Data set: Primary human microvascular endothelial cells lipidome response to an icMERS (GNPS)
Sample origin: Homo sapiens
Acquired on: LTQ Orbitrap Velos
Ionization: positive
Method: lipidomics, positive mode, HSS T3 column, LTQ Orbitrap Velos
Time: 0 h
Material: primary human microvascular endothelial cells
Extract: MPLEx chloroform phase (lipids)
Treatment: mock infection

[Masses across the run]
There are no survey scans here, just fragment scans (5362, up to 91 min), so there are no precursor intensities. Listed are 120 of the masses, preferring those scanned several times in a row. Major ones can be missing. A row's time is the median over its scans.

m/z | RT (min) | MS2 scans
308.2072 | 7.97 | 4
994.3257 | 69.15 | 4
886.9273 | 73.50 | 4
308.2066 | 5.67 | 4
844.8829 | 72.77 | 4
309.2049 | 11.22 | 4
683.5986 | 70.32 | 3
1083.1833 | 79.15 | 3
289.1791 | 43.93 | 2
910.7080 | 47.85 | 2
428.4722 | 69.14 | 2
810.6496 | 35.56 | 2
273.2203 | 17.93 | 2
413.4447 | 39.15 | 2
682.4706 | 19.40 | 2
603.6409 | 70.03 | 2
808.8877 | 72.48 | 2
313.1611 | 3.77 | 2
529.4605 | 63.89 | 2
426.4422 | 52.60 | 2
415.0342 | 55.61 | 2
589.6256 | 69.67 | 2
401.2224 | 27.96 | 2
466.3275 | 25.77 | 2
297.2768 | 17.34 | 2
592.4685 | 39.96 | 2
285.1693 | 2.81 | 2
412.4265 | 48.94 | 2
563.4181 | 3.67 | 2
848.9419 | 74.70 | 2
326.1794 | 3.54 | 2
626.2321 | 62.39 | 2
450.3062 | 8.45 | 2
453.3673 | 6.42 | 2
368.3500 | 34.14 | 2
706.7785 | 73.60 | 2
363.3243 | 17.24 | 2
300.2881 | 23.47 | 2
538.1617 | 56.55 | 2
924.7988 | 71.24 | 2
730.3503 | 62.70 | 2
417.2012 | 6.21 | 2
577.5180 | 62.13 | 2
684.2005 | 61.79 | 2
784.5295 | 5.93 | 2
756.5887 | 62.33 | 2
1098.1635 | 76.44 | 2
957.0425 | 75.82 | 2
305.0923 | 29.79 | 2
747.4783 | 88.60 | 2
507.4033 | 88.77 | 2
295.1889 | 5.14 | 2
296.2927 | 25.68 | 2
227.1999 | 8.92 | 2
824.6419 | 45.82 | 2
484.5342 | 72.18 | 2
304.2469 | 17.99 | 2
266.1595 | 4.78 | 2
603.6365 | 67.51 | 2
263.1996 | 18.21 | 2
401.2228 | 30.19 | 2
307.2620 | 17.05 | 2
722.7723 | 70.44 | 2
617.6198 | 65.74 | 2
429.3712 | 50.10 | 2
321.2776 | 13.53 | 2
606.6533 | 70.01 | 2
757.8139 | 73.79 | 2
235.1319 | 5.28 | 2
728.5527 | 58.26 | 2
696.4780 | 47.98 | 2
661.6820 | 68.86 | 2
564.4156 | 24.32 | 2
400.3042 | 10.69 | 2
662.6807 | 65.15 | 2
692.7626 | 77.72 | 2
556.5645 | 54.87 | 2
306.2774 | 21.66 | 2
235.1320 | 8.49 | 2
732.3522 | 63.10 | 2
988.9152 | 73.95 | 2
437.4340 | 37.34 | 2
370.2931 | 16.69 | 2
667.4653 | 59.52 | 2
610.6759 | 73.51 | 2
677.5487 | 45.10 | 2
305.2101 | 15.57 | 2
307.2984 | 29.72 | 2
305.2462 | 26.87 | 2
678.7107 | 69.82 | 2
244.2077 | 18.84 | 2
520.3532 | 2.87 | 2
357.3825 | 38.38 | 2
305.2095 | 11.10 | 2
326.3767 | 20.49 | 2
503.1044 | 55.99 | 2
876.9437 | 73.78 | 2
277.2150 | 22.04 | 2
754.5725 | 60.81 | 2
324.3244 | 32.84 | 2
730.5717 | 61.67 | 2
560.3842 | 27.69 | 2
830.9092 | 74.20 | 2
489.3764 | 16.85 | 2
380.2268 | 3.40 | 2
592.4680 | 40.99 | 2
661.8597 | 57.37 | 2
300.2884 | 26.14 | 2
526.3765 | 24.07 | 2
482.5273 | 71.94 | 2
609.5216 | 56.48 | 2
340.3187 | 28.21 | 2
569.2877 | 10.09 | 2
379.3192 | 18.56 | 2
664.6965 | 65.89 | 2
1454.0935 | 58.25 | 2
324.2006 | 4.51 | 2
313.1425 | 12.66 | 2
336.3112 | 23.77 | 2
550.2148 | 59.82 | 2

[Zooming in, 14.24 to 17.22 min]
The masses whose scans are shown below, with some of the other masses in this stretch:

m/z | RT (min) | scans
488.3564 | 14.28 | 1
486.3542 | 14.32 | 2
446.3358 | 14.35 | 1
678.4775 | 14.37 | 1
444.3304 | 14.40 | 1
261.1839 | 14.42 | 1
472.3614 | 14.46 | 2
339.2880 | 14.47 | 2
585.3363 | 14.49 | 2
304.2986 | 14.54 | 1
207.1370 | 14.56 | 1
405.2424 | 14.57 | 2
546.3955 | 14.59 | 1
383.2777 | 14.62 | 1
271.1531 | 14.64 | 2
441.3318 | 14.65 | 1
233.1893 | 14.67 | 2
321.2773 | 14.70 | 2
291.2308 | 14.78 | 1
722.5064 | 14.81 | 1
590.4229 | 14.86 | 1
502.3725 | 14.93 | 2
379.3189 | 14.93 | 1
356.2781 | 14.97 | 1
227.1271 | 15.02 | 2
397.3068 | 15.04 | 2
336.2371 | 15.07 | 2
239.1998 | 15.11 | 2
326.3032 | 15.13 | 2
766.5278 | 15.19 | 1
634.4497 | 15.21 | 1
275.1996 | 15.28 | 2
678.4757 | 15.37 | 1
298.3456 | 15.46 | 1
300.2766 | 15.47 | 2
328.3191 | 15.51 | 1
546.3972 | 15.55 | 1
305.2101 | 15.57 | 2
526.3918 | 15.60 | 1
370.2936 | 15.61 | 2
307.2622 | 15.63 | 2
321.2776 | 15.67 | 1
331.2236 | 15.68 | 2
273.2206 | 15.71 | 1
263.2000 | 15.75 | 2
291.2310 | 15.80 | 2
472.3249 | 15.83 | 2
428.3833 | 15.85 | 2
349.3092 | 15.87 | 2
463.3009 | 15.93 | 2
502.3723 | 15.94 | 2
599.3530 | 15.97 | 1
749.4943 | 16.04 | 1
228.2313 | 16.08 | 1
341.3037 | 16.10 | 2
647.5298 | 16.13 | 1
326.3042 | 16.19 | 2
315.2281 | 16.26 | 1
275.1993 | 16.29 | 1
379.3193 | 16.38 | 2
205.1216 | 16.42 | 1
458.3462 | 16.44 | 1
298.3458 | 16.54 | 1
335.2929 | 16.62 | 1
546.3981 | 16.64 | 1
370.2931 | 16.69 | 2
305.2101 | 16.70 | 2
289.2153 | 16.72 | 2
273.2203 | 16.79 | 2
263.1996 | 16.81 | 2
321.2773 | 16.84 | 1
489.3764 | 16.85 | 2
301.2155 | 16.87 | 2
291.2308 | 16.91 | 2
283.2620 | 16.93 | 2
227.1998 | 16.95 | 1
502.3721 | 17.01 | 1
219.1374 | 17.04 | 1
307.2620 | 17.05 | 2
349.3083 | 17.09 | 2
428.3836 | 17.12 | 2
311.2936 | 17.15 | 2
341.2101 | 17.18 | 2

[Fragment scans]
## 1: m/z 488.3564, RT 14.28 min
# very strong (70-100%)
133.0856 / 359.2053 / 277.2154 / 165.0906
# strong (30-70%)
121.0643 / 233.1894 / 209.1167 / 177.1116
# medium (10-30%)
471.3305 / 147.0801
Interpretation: Likely CC(C)(C)CC(C)(C)c1ccc(OCCOCCOCCOCCOCCOCCO)cc1 (C26H46O7, [M+NH4]+).
Fragment ions: 471.3305 C26H47O7+ (loss of NH3); 359.2053 C18H31O7+ (*c1ccc(OCCOCCOCCOCCOCCOCCO)cc1); 233.1894 C16H25O+ (*CCOc1ccc(C(C)(C)CC(C)(C)C)cc1); 209.1167 C12H17O3+; 165.0906 C10H13O2+; 147.0801 C10H11O+; 121.0643 C8H9O+
Structure candidates for C26H46O7 [M+NH4]+, most likely first: CC(C)(C)CC(C)(C)c1ccc(OCCOCCOCCOCCOCCOCCO)cc1 (0.73); none of these (0.27)

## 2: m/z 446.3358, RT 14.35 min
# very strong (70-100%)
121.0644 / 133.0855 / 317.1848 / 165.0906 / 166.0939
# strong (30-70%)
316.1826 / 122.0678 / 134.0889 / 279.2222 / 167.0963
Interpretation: Tentative formulas, best first: C26H44N3O3+ 0.53. Top candidate: [M+H]+ of C26H43N3O3. If C26H44N3O3+: peaks explained: 317.1848 C18H25N2O3+, 165.0906 C10H13O2+, 121.0644 C8H9O+.

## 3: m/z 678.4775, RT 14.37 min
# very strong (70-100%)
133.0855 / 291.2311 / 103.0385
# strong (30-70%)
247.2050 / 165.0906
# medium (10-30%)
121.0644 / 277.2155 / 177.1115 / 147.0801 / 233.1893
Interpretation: C35H68NO11+; most likely C35H64O11 as [M+NH4]+. No structure assigned.
Fragment ions: 291.2311 C19H31O2+; 277.2155 C18H29O2+; 247.2050 C17H27O+; 233.1893 C16H25O+; 177.1115 C8H17O4+; 165.0906 C10H13O2+; 147.0801 C10H11O+; 133.0855 C6H13O3+; 121.0644 C8H9O+; 103.0385 C4H7O3+
Structure candidates for C35H64O11 [M+NH4]+, most likely first: CCCCCCCCCc1ccc(OCCOCCOCCOCCOCCOCCOCCOCCOCCOCCO)cc1 (0.44); none of these (0.56)

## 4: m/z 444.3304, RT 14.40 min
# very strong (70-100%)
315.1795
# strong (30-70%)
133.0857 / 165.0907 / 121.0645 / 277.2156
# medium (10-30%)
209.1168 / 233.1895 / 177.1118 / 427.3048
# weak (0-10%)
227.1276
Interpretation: Likely CC(C)(C)CC(C)(C)c1ccc(OCCOCCOCCOCCOCCO)cc1 (C24H42O6, [M+NH4]+).
Fragment ions: 427.3048 C24H43O6+ (loss of NH3); 315.1795 C16H27O6+ (*c1ccc(OCCOCCOCCOCCOCCO)cc1); 233.1895 C16H25O+ (*CCOc1ccc(C(C)(C)CC(C)(C)C)cc1); 227.1276 C12H19O4+; 209.1168 C12H17O3+; 165.0907 C10H13O2+; 121.0645 C8H9O+
Structure candidates for C24H42O6 [M+NH4]+, most likely first: CC(C)(C)CC(C)(C)c1ccc(OCCOCCOCCOCCOCCO)cc1 (0.71); CCCCCC(C)(C)c1ccc(OCCOCCOCCOCCOCCO)cc1 (0.04); none of these (0.25)

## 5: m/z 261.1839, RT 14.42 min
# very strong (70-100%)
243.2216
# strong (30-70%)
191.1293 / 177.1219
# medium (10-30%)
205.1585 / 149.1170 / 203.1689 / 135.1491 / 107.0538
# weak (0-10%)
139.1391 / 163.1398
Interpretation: Best ion formula, uncertain: C17H25O2+. A better scan would help confirm this. Much of the strong signal is not assigned to this ion.

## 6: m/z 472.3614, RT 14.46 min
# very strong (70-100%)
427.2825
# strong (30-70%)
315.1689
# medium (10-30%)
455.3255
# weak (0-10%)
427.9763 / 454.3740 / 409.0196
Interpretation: The ion is C26H50NO6+. A better scan would help confirm this. Much of the strong signal is not assigned to this ion.

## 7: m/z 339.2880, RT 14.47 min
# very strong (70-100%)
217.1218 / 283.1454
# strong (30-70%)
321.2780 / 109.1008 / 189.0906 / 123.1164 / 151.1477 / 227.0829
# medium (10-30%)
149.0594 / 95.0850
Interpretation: The ion is C21H39O3+.
Fragment ions: 321.2780 C21H37O2+ (loss of H2O); 151.1477 C11H19+; 123.1164 C9H15+; 109.1008 C8H13+; 95.0850 C7H11+

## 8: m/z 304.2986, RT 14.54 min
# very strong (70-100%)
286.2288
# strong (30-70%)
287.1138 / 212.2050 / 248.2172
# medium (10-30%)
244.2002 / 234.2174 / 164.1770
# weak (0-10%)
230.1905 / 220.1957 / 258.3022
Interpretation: The ion is C21H38N+. A better scan would help confirm this.

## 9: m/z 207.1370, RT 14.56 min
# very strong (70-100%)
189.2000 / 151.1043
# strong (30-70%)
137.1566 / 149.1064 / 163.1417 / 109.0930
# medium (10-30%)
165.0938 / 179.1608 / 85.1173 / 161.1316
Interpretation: Best ion formula, uncertain: C13H19O2+. A better scan would help confirm this. Much of the strong signal is not assigned to this ion.

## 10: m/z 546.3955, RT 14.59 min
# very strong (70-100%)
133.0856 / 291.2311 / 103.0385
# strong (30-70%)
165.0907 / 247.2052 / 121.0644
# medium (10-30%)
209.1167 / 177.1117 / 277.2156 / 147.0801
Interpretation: C29H56NO8+; most likely C29H52O8 as [M+NH4]+. No structure assigned. A better scan would help confirm this.
Fragment ions: 291.2311 C19H31O2+; 277.2156 C18H29O2+; 247.2052 C17H27O+; 209.1167 C12H17O3+; 165.0907 C10H13O2+; 147.0801 C10H11O+; 121.0644 C8H9O+; 103.0385 C4H7O3+
Structure candidates for C29H52O8 [M+NH4]+, most likely first: CCCCCCCCCc1ccc(OCCOCCOCCOCCOCCOCCOCCO)cc1 (0.15); CCCCCCC(C)(C)c1ccc(OCCOCCOCCOCCOCCOCCOCCO)cc1 (0.12); none of these (0.73)

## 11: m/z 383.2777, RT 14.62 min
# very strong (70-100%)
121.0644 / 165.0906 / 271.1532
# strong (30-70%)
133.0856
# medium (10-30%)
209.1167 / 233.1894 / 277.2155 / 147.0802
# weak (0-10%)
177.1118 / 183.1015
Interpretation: Likely Triton X-45(n=4), CC(C)(C)CC(C)(C)c1ccc(OCCOCCOCCOCCO)cc1 (C22H38O5, [M+H]+).
Fragment ions: 277.2155 C18H29O2+ (*CCOCCOc1ccc(C(C)(C)CC(C)(C)C)cc1); 271.1532 C14H23O5+ (*c1ccc(OCCOCCOCCOCCO)cc1); 233.1894 C16H25O+ (*CCOc1ccc(C(C)(C)CC(C)(C)C)cc1); 209.1167 C12H17O3+; 183.1015 C10H15O3+; 165.0906 C10H13O2+; 147.0802 C10H11O+; 121.0644 C8H9O+
Structure candidates for C22H38O5 [M+H]+, most likely first: Triton X-45(n=4), CC(C)(C)CC(C)(C)c1ccc(OCCOCCOCCOCCO)cc1 (0.75); none of these (0.25)

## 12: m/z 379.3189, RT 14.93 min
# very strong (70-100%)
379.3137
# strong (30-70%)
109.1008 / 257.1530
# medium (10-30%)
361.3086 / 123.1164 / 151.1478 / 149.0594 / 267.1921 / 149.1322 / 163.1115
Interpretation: Losses from the precursor: H2O to 361.3086. By mass alone: 163.1115 C11H15O+, 151.1478 C11H19+, 149.1322 C11H17+, 123.1164 C9H15+, 109.1008 C8H13+.

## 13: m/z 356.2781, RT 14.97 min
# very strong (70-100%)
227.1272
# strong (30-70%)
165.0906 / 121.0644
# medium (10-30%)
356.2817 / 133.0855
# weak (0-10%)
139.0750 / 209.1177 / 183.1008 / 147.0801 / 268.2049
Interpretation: The ion is C20H38NO4+. Likely class: Benzene and substituted derivatives.
Fragment ions: 356.2817 precursor; 227.1272 C12H19O4+; 165.0906 C10H13O2+; 139.0750 C8H11O2+; 121.0644 C8H9O+

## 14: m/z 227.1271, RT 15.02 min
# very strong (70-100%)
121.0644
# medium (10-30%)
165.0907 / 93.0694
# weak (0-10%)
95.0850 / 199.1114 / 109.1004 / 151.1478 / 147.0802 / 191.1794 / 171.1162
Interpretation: C12H19O4+; most likely C12H18O4 as [M+H]+. No structure assigned.
Fragment ions: 165.0907 C10H13O2+ (loss of C2H6O2); 121.0644 C8H9O+; 109.1004 C8H13+; 95.0850 C7H11+; 93.0694 C7H9+
Structure candidates for C12H18O4 [M+H]+, most likely first: 2-[2-(2-phenoxyethoxy)ethoxy]ethanol, OCCOCCOCCOc1ccccc1 (0.18); none of these (0.82)

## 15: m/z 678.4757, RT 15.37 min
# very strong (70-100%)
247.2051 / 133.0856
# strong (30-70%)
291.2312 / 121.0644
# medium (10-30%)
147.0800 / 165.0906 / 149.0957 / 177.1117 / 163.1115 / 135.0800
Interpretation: C35H68NO11+; most likely C35H64O11 as [M+NH4]+. No structure assigned.
Fragment ions: 291.2312 C19H31O2+; 247.2051 C17H27O+; 177.1117 C8H17O4+; 165.0906 C10H13O2+; 163.1115 C11H15O+; 149.0957 C10H13O+; 147.0800 C10H11O+; 135.0800 C9H11O+; 133.0856 C6H13O3+; 121.0644 C8H9O+
Structure candidates for C35H64O11 [M+NH4]+, most likely first: CCCCCCCCCc1ccc(OCCOCCOCCOCCOCCOCCOCCOCCOCCOCCO)cc1 (0.44); none of these (0.56)

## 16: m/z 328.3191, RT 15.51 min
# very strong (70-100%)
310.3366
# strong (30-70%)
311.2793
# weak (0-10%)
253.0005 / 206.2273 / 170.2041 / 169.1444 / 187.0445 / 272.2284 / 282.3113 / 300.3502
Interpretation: Best ion formula, uncertain: C20H42NO2+. A better scan would help confirm this. Much of the strong signal is not assigned to this ion.

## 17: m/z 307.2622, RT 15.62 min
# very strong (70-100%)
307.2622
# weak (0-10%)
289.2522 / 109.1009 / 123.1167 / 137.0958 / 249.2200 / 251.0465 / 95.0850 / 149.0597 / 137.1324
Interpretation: The ion is C20H35O2+.
Fragment ions: 307.2622 precursor; 289.2522 C20H33O+ (loss of H2O); 249.2200 C17H29O+ (loss of C3H6O); 137.1324 C10H17+; 137.0958 C9H13O+; 123.1167 C9H15+; 109.1009 C8H13+; 95.0850 C7H11+

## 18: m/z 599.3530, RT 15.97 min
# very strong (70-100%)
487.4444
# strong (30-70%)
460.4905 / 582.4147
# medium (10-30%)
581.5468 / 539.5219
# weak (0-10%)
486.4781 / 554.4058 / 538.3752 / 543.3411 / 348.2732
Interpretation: Best ion formula, uncertain: C33H52NaO8+. This ion alone may not settle the call.

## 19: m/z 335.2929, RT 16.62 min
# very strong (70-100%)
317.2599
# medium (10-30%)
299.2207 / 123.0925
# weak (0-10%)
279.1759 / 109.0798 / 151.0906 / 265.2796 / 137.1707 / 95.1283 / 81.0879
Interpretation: The ion is C22H39O2+. A better scan would help confirm this. Much of the strong signal is not assigned to this ion.

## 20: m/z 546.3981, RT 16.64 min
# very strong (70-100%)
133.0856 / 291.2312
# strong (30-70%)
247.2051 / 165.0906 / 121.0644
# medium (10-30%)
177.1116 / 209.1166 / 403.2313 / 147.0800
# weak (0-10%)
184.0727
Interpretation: [M+NH4]+ of C29H52O8; a weak lead is CCCCCCCCCc1ccc(OCCOCCOCCOCCOCCOCCOCCO)cc1 or something close to it.
Fragment ions: 403.2313 C20H35O8+; 291.2312 C19H31O2+; 247.2051 C17H27O+; 209.1166 C12H17O3+; 165.0906 C10H13O2+; 147.0800 C10H11O+; 121.0644 C8H9O+
Structure candidates for C29H52O8 [M+NH4]+, most likely first: CCCCCCCCCc1ccc(OCCOCCOCCOCCOCCOCCOCCO)cc1 (0.21); CCCCCCC(C)(C)c1ccc(OCCOCCOCCOCCOCCOCCOCCO)cc1 (0.17); none of these (0.62)

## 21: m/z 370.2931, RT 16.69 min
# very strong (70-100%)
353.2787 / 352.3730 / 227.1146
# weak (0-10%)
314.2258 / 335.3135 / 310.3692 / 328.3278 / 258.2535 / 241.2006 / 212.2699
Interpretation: The ion is C21H40NO4+. A better scan would help confirm this. Much of the strong signal is not assigned to this ion.

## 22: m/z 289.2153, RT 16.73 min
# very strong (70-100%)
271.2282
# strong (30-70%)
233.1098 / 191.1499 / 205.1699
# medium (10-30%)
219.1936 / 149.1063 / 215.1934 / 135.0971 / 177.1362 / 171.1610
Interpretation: The ion is C19H29O2+. A better scan would help confirm this. Much of the strong signal is not assigned to this ion.

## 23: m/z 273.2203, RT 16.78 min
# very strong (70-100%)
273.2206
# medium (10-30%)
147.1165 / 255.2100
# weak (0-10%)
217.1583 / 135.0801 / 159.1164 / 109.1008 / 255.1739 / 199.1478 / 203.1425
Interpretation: The ion is C19H29O+.
Fragment ions: 273.2206 precursor; 255.2100 C19H27+ (loss of H2O); 217.1583 C15H21O+ (loss of C4H8); 203.1425 C14H19O+ (loss of C5H10); 199.1478 C15H19+ (loss of C4H10O); 159.1164 C12H15+; 147.1165 C11H15+; 135.0801 C9H11O+; 109.1008 C8H13+

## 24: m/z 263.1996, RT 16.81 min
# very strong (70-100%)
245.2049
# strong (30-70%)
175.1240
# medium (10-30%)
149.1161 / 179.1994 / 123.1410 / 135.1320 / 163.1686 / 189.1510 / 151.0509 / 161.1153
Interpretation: The ion is C17H27O2+. A better scan would help confirm this. Much of the strong signal is not assigned to this ion.

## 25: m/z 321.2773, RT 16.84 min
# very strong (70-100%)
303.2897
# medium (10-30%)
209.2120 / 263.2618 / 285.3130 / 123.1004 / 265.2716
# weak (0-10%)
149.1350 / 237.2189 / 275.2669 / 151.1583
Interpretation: Best ion formula, uncertain: C21H37O2+. A better scan would help confirm this. Much of the strong signal is not assigned to this ion.

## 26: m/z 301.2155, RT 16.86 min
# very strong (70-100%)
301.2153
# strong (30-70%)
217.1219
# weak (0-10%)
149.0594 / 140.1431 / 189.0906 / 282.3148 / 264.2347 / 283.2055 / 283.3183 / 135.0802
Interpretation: C20H29O2+; most likely C20H28O2 as [M+H]+. No structure assigned.
Fragment ions: 301.2153 precursor; 283.2055 C20H27O+ (loss of H2O); 217.1219 C14H17O2+ (loss of C6H12); 189.0906 C12H13O2+; 149.0594 C9H9O2+; 135.0802 C9H11O+

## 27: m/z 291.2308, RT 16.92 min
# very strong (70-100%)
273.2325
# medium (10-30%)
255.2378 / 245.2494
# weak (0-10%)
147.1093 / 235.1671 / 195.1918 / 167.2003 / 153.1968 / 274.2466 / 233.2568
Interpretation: The ion is C19H31O2+. A better scan would help confirm this. Much of the strong signal is not assigned to this ion.

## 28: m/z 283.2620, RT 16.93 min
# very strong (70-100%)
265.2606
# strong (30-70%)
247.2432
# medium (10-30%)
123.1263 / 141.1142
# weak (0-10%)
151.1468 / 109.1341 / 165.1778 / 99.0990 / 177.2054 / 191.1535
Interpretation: Best ion formula, uncertain: C18H35O2+. Much of the strong signal is not assigned to this ion.

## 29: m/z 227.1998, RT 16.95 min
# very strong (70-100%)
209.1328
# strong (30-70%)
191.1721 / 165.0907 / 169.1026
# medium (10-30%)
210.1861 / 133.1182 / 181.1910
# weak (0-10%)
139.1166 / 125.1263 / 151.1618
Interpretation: Best ion formula, uncertain: C14H27O2+. Much of the strong signal is not assigned to this ion.

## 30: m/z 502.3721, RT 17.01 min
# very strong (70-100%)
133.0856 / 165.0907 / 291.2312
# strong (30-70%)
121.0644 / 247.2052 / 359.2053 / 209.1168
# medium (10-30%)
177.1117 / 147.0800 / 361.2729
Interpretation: [M+NH4]+ of C27H48O7; a weak lead is CCCCCCCCCc1ccc(OCCOCCOCCOCCOCCOCCO)cc1 or something close to it. Likely class: Benzene and substituted derivatives.
Fragment ions: 359.2053 C18H31O7+; 247.2052 C17H27O+; 209.1168 C12H17O3+; 165.0907 C10H13O2+; 147.0800 C10H11O+; 121.0644 C8H9O+
Structure candidates for C27H48O7 [M+NH4]+, most likely first: CCCCCCCCCc1ccc(OCCOCCOCCOCCOCCOCCO)cc1 (0.37); CCCCCCC(C)(C)c1ccc(OCCOCCOCCOCCOCCOCCO)cc1 (0.29); CCC(C)CCC(CC)c1ccc(OCCOCCOCCOCCOCCOCCO)cc1 (0.04); none of these (0.30)

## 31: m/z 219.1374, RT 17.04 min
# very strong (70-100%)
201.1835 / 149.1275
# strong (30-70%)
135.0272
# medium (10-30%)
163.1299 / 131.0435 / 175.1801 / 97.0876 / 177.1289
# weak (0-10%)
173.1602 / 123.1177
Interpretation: The ion is C14H19O2+. A better scan would help confirm this. Much of the strong signal is not assigned to this ion.

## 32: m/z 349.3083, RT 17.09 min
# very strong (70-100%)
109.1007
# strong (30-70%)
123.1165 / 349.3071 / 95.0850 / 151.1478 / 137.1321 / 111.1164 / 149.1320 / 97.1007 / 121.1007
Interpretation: The ion is C23H41O2+.
Fragment ions: 349.3071 precursor; 151.1478 C11H19+; 149.1320 C11H17+; 137.1321 C10H17+; 123.1165 C9H15+; 121.1007 C9H13+; 111.1164 C8H15+; 109.1007 C8H13+; 97.1007 C7H13+; 95.0850 C7H11+

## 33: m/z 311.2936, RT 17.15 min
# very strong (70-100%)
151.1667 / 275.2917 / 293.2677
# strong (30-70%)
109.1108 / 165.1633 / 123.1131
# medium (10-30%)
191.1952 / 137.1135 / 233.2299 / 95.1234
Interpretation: Best ion formula, uncertain: C20H39O2+. Much of the strong signal is not assigned to this ion.

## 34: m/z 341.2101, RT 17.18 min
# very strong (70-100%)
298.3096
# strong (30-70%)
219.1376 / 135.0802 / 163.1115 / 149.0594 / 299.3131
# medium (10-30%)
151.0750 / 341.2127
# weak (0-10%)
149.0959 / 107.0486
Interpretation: C22H29O3+; most likely C22H28O3 as [M+H]+. No structure assigned.
Fragment ions: 341.2127 precursor; 219.1376 C14H19O2+; 163.1115 C11H15O+; 151.0750 C9H11O2+; 149.0959 C10H13O+; 149.0594 C9H9O2+; 135.0802 C9H11O+; 107.0486 C7H7O+

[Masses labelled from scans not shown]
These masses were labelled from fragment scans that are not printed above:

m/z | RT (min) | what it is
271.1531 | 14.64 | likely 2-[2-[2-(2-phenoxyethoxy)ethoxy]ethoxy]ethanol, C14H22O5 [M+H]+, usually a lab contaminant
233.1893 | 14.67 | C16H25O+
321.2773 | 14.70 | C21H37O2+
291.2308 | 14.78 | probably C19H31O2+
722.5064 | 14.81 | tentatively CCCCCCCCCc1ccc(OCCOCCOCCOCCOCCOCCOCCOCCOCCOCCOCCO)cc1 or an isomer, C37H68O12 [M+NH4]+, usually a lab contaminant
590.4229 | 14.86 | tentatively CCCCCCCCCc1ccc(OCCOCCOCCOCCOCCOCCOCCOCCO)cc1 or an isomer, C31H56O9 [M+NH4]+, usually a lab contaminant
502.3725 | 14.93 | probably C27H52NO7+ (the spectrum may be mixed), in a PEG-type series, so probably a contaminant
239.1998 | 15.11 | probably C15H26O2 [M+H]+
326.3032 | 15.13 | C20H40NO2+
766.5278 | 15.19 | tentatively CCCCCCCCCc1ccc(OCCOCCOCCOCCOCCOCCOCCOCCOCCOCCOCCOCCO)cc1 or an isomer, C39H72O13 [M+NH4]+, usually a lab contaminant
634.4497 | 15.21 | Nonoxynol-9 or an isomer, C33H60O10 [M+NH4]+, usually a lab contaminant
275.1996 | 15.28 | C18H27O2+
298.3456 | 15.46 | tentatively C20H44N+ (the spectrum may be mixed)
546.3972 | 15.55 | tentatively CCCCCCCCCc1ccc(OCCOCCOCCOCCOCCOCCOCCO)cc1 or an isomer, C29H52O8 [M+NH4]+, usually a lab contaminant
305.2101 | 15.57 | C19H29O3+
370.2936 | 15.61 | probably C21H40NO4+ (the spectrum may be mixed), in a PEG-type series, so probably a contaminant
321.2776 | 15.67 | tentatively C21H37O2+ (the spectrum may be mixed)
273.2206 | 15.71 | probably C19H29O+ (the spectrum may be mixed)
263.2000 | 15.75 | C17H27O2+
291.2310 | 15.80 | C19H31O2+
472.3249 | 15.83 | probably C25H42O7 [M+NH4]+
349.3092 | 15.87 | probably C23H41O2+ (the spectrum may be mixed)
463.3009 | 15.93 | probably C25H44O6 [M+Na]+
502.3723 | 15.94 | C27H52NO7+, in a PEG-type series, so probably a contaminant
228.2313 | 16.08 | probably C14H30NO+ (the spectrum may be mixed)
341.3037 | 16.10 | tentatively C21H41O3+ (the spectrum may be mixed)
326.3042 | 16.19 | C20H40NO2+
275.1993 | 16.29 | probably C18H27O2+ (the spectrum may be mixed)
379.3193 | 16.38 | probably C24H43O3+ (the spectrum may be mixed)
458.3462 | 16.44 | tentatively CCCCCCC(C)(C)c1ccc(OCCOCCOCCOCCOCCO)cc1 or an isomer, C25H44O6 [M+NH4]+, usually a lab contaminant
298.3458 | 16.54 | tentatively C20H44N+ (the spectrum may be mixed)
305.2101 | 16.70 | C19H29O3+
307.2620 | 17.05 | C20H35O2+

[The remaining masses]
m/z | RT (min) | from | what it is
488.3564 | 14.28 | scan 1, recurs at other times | likely CC(C)(C)CC(C)(C)c1ccc(OCCOCCOCCOCCOCCOCCO)cc1, C26H46O7 [M+NH4]+, usually a lab contaminant (perhaps background, or a peak's tail)
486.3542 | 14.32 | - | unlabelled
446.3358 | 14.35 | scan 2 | unlabelled
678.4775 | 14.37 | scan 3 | probably C35H64O11 [M+NH4]+
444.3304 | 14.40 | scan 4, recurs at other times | likely CC(C)(C)CC(C)(C)c1ccc(OCCOCCOCCOCCOCCO)cc1, C24H42O6 [M+NH4]+, usually a lab contaminant (perhaps background, or a peak's tail)
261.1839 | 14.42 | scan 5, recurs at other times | tentatively C17H25O2+ (the spectrum may be mixed) (perhaps background, or a peak's tail)
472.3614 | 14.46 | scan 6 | probably C26H50NO6+ (the spectrum may be mixed)
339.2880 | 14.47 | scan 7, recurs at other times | C21H39O3+ (perhaps background, or a peak's tail)
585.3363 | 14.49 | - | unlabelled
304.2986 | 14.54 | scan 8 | probably C21H38N+
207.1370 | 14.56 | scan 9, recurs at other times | tentatively C13H19O2+ (the spectrum may be mixed) (perhaps background, or a peak's tail)
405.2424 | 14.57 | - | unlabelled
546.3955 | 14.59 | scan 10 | probably C29H52O8 [M+NH4]+
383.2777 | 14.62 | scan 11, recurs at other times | likely Triton X-45(n=4), C22H38O5 [M+H]+, usually a lab contaminant (perhaps background, or a peak's tail)
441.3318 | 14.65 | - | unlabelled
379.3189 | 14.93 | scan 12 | unlabelled
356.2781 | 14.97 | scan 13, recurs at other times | C20H38NO4+ (perhaps background, or a peak's tail)
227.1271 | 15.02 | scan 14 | probably C12H18O4 [M+H]+
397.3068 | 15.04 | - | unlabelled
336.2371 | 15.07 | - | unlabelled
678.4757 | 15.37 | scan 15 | probably C35H64O11 [M+NH4]+
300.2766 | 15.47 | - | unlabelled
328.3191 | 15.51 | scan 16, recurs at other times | tentatively C20H42NO2+ (the spectrum may be mixed) (perhaps background, or a peak's tail)
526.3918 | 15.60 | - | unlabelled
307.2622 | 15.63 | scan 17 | C20H35O2+
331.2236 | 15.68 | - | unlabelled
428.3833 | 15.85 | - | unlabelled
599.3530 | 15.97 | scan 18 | tentatively C33H52NaO8+
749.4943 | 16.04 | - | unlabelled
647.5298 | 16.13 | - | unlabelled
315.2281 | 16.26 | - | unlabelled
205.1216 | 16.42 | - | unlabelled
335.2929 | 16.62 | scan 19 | probably C22H39O2+ (the spectrum may be mixed)
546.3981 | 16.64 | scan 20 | tentatively CCCCCCCCCc1ccc(OCCOCCOCCOCCOCCOCCOCCO)cc1 or an isomer, C29H52O8 [M+NH4]+, usually a lab contaminant
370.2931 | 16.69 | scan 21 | probably C21H40NO4+ (the spectrum may be mixed), in a PEG-type series, so probably a contaminant
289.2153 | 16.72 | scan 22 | probably C19H29O2+ (the spectrum may be mixed)
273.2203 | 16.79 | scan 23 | C19H29O+
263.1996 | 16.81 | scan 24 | probably C17H27O2+ (the spectrum may be mixed)
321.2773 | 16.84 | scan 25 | tentatively C21H37O2+ (the spectrum may be mixed)
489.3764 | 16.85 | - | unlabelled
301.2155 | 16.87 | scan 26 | probably C20H28O2 [M+H]+
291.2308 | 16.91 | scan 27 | probably C19H31O2+ (the spectrum may be mixed)
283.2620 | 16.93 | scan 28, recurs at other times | tentatively C18H35O2+ (the spectrum may be mixed) (perhaps background, or a peak's tail)
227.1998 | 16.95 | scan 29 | tentatively C14H27O2+ (the spectrum may be mixed)
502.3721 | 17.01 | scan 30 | tentatively CCCCCCCCCc1ccc(OCCOCCOCCOCCOCCOCCO)cc1 or an isomer, C27H48O7 [M+NH4]+, usually a lab contaminant
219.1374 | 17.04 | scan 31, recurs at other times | probably C14H19O2+ (the spectrum may be mixed) (perhaps background, or a peak's tail)
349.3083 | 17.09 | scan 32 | C23H41O2+
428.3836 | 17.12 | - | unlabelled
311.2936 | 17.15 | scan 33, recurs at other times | tentatively C20H39O2+ (the spectrum may be mixed) (perhaps background, or a peak's tail)
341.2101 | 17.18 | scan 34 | probably C22H28O3 [M+H]+